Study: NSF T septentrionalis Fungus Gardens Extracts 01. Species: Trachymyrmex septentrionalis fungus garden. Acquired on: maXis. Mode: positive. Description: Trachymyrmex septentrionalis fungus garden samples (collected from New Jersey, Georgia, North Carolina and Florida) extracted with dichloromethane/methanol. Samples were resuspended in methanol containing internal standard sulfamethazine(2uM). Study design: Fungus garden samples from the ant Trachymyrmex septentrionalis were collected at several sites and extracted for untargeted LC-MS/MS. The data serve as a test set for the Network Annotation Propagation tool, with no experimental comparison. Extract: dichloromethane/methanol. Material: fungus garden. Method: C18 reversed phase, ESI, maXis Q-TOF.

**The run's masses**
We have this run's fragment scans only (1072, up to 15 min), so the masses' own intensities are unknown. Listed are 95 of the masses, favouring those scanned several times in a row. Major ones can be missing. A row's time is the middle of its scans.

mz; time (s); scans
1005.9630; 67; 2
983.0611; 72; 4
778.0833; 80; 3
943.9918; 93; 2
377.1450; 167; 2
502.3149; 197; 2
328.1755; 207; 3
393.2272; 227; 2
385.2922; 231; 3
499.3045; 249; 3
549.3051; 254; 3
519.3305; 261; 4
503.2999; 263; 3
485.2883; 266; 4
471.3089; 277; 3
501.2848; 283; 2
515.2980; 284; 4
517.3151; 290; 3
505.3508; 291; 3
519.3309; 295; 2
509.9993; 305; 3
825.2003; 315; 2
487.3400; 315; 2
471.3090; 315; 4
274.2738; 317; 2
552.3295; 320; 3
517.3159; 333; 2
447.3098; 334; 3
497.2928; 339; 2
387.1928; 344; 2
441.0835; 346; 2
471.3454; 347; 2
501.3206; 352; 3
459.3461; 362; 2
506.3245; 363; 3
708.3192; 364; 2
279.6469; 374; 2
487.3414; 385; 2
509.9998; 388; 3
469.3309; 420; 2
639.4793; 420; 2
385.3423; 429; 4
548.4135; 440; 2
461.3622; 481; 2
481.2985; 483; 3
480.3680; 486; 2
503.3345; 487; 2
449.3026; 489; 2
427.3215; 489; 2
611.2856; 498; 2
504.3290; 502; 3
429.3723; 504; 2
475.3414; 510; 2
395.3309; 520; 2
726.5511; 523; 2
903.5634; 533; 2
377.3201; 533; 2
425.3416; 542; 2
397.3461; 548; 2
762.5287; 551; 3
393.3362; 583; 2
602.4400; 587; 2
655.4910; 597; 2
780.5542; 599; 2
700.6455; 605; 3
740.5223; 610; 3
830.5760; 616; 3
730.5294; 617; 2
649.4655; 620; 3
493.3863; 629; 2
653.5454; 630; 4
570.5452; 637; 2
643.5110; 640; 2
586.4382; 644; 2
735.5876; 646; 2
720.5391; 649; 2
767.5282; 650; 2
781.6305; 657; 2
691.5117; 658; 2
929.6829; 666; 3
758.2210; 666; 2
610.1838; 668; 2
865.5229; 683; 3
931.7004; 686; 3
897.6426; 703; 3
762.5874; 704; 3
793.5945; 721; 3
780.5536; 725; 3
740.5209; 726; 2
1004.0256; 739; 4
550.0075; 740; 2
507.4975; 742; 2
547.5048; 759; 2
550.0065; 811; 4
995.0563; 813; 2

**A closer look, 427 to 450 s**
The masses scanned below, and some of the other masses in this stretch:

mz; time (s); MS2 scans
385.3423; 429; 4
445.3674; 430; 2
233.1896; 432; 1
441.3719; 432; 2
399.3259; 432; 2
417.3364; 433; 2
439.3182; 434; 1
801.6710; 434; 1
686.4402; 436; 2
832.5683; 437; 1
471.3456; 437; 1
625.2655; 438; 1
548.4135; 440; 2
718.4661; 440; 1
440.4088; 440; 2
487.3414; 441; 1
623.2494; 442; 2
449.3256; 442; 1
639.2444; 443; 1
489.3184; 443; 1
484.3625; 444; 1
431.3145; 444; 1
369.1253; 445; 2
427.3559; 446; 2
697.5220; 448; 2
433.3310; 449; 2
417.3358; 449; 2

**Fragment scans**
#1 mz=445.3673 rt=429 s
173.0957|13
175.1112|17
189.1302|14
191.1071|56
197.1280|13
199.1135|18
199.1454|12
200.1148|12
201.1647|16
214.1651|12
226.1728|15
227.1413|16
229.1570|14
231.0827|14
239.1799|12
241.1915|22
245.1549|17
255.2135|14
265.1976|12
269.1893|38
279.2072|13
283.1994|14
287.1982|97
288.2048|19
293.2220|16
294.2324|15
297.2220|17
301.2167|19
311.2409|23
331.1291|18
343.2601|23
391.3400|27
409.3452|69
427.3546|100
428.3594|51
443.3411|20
Ion formula probably C29H49O3+. This scan alone may not settle the call.

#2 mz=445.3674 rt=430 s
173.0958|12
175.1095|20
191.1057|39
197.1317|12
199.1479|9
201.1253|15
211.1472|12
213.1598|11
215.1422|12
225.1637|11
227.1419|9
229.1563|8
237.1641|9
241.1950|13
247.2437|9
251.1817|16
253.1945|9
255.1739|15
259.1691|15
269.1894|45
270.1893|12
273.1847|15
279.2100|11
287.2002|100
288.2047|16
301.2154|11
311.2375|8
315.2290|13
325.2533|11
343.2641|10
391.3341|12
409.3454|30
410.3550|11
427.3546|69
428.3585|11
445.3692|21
Composition C29H49O3+; not identified further. Confidence 1.00.
Fragment ions:
173.0958 C12H13O+
191.1057 C12H15O2+
197.1317 C15H17+
199.1479 C15H19+
211.1472 C16H19+
215.1422 C15H19O+
225.1637 C17H21+
227.1419 C16H19O+
237.1641 C18H21+
241.1950 C18H25+
259.1691 C17H23O2+ (C12H26O lost)
273.1847 C18H25O2+ (C11H24O lost)
287.2002 C19H27O2+ (C10H22O lost)
301.2154 C20H29O2+ (C9H20O lost)
343.2641 C23H35O2+ (C6H14O lost)
391.3341 C29H43+ (3 H2O lost)
409.3454 C29H45O+ (2 H2O lost)
410.3550 C29H46O+•
427.3546 C29H47O2+ (H2O lost)
445.3692 precursor

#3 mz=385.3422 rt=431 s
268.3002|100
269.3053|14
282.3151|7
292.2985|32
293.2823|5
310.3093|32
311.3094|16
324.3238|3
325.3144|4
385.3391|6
Ion formula probably C22H45N2O3+. This scan alone may not settle the call. Confidence 0.80.
Fragment ions:
268.3002 C18H38N+ (C4H7NO3 lost)
282.3151 C19H40N+ (C3H5NO3 lost)
292.2985 C20H38N+ (C2H7NO3 lost)
293.2823 C20H37O+ (C2H8N2O2 lost)
310.3093 C20H40NO+ (C2H5NO2 lost)
385.3391 precursor

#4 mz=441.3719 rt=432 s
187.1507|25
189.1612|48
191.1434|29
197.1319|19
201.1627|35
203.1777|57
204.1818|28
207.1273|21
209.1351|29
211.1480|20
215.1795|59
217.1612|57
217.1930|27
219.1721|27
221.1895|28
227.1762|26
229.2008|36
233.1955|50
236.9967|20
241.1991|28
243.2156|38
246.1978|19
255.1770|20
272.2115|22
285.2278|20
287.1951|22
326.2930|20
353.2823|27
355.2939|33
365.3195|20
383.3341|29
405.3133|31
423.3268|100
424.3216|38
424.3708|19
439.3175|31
Ion formula probably C30H49O2+. Some main peaks are unassigned, so the spectrum may be mixed.

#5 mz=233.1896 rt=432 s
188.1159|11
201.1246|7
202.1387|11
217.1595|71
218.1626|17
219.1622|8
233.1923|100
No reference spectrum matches. Tentative formulas, best first: C16H25O+, score 0.34.

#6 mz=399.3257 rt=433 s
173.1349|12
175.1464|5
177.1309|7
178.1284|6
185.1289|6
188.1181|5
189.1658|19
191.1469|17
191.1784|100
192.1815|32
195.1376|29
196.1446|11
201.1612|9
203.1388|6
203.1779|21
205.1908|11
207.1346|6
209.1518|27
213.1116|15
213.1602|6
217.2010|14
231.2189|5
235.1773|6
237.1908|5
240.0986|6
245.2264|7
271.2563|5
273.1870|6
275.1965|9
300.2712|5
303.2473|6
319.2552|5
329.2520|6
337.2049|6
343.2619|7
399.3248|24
Ion formula probably C27H43O2+.

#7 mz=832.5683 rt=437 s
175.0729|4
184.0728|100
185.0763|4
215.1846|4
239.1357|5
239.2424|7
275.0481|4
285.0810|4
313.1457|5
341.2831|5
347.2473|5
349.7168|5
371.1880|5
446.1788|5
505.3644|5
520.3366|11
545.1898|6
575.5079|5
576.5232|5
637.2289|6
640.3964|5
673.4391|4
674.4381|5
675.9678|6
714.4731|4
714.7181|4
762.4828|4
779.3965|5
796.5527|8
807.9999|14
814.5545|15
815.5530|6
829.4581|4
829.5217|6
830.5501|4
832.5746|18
Ion C44H83NO11P+, likely [M+H]+ of C44H82NO11P; structure open. Confidence 0.72.
Fragment ions:
184.0728 C5H15NO4P+
341.2831 C24H37O+
505.3644 C27H54O6P+
520.3366 C30H48O7+•
674.4381 C35H65NO9P+ (C9H18O2 lost)
714.4731 C38H69NO9P+ (C6H14O2 lost)
814.5545 C44H81NO10P+ (H2O lost)
832.5746 precursor
Chance of each structure for C44H82NO11P [M+H]+:
p-isopgf2-pc, CCCCCCCCCCCCCCCC(=O)OCC(COP(=O)([O-])OCC[N+](C)(C)C)OC(=O)CCCC=CCC1C(O)CC(O)C1C=CC(O)CCCCC 0.15
none of these 0.85

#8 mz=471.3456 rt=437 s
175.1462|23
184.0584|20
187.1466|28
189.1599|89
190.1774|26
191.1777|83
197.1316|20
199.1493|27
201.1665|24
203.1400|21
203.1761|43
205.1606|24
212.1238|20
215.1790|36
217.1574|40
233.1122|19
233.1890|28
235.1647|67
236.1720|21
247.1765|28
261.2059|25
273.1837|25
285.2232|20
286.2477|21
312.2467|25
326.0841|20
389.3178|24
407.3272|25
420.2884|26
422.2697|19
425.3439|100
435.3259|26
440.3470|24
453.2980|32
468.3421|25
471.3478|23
Composition C30H47O4+; not identified further.

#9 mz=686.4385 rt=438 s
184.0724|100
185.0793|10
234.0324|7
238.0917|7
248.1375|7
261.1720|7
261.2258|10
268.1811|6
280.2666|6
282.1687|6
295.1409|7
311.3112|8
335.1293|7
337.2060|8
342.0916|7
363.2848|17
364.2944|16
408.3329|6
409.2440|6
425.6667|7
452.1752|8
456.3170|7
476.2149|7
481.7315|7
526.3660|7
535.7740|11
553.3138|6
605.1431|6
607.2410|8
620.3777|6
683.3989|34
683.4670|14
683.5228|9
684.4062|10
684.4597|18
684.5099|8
A weak lead: PS O-30:4, C36H64NO9P, [M+H]+.

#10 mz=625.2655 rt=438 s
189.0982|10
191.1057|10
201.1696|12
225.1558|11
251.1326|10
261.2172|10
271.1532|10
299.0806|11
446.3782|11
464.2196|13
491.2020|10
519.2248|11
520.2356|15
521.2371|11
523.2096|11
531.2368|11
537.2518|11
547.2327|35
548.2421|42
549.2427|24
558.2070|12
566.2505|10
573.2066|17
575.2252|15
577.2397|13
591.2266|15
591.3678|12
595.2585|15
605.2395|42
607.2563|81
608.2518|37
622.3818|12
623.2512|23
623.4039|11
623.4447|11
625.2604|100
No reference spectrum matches. No confident formula. Precursor loses H2O to 607.2563.

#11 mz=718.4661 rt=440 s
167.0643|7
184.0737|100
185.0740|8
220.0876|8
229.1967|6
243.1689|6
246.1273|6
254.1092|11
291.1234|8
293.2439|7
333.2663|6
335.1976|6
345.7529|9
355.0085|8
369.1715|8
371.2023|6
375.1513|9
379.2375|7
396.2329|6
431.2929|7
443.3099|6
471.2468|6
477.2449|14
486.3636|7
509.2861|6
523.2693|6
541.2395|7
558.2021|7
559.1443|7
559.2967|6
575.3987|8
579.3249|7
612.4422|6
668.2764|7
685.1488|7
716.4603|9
A weak lead: PS 31:2, C37H68NO10P, [M+H]+. Confidence 0.57.
Fragment ions:
184.0737 C5H15NO4P+
246.1273 C18H16N+
291.1234 C16H19O5+
335.1976 C16H32O5P+
379.2375 C22H36O3P+
431.2929 C23H44O5P+
509.2861 C24H46O9P+

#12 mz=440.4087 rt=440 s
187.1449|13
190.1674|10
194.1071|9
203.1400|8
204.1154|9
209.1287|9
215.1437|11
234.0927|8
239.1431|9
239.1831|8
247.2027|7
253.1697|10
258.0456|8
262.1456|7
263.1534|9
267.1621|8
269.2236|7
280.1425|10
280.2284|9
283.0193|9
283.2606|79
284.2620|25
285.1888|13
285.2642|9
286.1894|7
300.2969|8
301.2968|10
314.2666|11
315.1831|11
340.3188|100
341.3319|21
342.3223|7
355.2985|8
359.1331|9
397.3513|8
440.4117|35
Composition C27H54NO3+; not identified further. This scan alone may not settle the call.

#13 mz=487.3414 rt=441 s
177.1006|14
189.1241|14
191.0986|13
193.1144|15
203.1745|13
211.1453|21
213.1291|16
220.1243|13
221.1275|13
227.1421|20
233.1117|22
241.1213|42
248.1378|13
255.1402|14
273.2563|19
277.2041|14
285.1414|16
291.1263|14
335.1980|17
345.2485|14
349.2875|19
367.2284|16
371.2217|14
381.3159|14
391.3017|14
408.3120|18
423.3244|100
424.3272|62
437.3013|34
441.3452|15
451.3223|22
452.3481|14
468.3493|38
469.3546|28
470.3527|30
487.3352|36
Composition C30H47O5+; not identified further. Some main peaks are unassigned, so the spectrum may be mixed.

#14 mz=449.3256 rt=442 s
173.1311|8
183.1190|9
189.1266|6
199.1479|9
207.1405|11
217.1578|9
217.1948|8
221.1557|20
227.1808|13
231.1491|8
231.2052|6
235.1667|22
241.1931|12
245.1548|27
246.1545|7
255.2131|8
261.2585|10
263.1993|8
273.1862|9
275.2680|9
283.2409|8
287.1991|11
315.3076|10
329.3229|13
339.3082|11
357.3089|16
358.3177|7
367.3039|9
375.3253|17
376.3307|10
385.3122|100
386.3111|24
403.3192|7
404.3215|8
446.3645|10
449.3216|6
Ion formula probably C27H45O5+.

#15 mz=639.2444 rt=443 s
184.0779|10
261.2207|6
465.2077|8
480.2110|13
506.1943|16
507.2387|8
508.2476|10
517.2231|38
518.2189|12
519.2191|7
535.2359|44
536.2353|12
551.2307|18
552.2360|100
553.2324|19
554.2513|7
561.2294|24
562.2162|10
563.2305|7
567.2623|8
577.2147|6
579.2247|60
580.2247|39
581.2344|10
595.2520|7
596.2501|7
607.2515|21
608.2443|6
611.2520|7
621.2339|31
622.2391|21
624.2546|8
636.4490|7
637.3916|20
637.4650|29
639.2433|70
Ion C35H35N4O8+, likely [M+H]+ of C35H34N4O8; structure open. Confidence 0.91.
Fragment ions:
480.2110 C26H30N3O6+ (C9H5NO2 lost)
508.2476 C33H34NO4+ (C2HN3O4 lost)
551.2307 C32H31N4O5+ (C3H4O3 lost)
553.2324 C33H33N2O6+ (C2H2N2O2 lost)
562.2162 C30H32N3O8+ (C5H3N lost)
563.2305 C33H31N4O5+ (C2H4O3 lost)
567.2623 C33H35N4O5+ (C2O3 lost)
579.2247 C33H31N4O6+ (C2H4O2 lost)
595.2520 C34H35N4O6+ (CO2 lost)
611.2520 C34H35N4O7+ (CO lost)
621.2339 C35H33N4O7+ (H2O lost)
622.2391 C35H34N4O7+•
639.2433 precursor

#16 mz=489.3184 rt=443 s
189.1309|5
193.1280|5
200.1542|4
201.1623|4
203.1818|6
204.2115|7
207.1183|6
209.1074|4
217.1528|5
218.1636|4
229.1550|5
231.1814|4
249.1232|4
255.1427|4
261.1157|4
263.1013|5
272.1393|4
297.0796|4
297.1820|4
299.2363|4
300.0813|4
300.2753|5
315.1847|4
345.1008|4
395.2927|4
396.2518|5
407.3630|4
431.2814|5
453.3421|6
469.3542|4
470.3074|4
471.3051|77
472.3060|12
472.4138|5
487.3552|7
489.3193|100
Ion formula probably C27H46NaO6+.

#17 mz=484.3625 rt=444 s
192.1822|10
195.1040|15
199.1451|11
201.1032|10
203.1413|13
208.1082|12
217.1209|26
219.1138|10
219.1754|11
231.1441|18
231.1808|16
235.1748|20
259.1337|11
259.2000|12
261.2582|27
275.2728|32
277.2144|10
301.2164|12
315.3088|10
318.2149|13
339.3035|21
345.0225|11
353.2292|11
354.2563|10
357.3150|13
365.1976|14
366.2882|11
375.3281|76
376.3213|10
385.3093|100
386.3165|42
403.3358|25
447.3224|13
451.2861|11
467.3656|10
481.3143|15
Ion formula probably C27H50NO6+.

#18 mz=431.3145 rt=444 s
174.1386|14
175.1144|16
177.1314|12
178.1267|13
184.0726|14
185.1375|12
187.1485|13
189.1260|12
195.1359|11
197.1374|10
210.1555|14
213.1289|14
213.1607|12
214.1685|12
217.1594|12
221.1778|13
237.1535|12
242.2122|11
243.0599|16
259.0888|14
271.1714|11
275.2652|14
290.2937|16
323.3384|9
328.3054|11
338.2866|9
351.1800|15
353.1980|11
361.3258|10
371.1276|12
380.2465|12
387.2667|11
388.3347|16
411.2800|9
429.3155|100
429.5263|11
Ion formula probably C27H43O4+. Some main peaks are unassigned, so the spectrum may be mixed.

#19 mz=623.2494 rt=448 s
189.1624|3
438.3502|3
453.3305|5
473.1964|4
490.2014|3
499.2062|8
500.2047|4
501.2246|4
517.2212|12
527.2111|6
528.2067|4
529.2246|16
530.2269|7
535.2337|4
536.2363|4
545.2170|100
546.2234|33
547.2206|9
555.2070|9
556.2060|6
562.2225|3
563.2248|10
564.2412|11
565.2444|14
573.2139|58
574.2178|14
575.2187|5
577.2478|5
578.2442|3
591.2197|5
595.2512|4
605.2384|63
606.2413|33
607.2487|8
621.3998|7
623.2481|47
Ion C35H35N4O7+, likely [M+H]+ of C35H34N4O7; structure open. Confidence 0.98.
Fragment ions:
529.2246 C33H29N4O3+ (C2H6O4 lost)
545.2170 C33H29N4O4+ (C2H6O3 lost)
546.2234 C30H32N3O7+ (C5H3N lost)
556.2060 C31H30N3O7+ (C4H5N lost)
565.2444 C33H33N4O5+ (C2H2O2 lost)
573.2139 C34H29N4O5+
605.2384 C35H33N4O6+ (H2O lost)
623.2481 precursor

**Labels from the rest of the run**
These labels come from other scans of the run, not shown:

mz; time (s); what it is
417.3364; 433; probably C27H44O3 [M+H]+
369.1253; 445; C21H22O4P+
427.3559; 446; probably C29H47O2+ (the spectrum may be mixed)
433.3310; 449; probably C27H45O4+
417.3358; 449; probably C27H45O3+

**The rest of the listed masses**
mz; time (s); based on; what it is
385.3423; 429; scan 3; tentatively C22H45N2O3+
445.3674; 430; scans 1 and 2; tentatively C29H49O3+
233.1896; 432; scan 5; unknown
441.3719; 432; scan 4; tentatively C30H49O2+ (the spectrum may be mixed)
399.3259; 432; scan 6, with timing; probably [M+H-H2O]+ of the molecule that gives 417.3364 (C27H44O3)
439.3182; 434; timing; probably [M+Na]+ of the molecule that gives 417.3364 (C27H44O3)
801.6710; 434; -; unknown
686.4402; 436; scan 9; tentatively PS O-30:4, C36H64NO9P [M+H]+
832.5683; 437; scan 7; probably C44H82NO11P [M+H]+
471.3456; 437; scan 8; probably C30H47O4+
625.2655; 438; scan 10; unknown
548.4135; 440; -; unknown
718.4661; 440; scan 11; tentatively PS 31:2, C37H68NO10P [M+H]+
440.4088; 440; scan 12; probably C27H54NO3+
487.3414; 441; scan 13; probably C30H47O5+ (the spectrum may be mixed)
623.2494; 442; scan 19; probably C35H34N4O7 [M+H]+
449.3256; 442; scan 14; tentatively C27H45O5+
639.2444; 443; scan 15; probably C35H34N4O8 [M+H]+
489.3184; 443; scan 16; tentatively C27H46NaO6+
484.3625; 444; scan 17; tentatively C27H50NO6+
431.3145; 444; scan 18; tentatively C27H43O4+ (the spectrum may be mixed)
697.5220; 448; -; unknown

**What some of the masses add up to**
- At 433 s, 3 masses probably come from one molecule, C27H44O3: 417.3364 [M+H]+, 439.3182 [M+Na]+ and 399.3259 [M+H-H2O]+.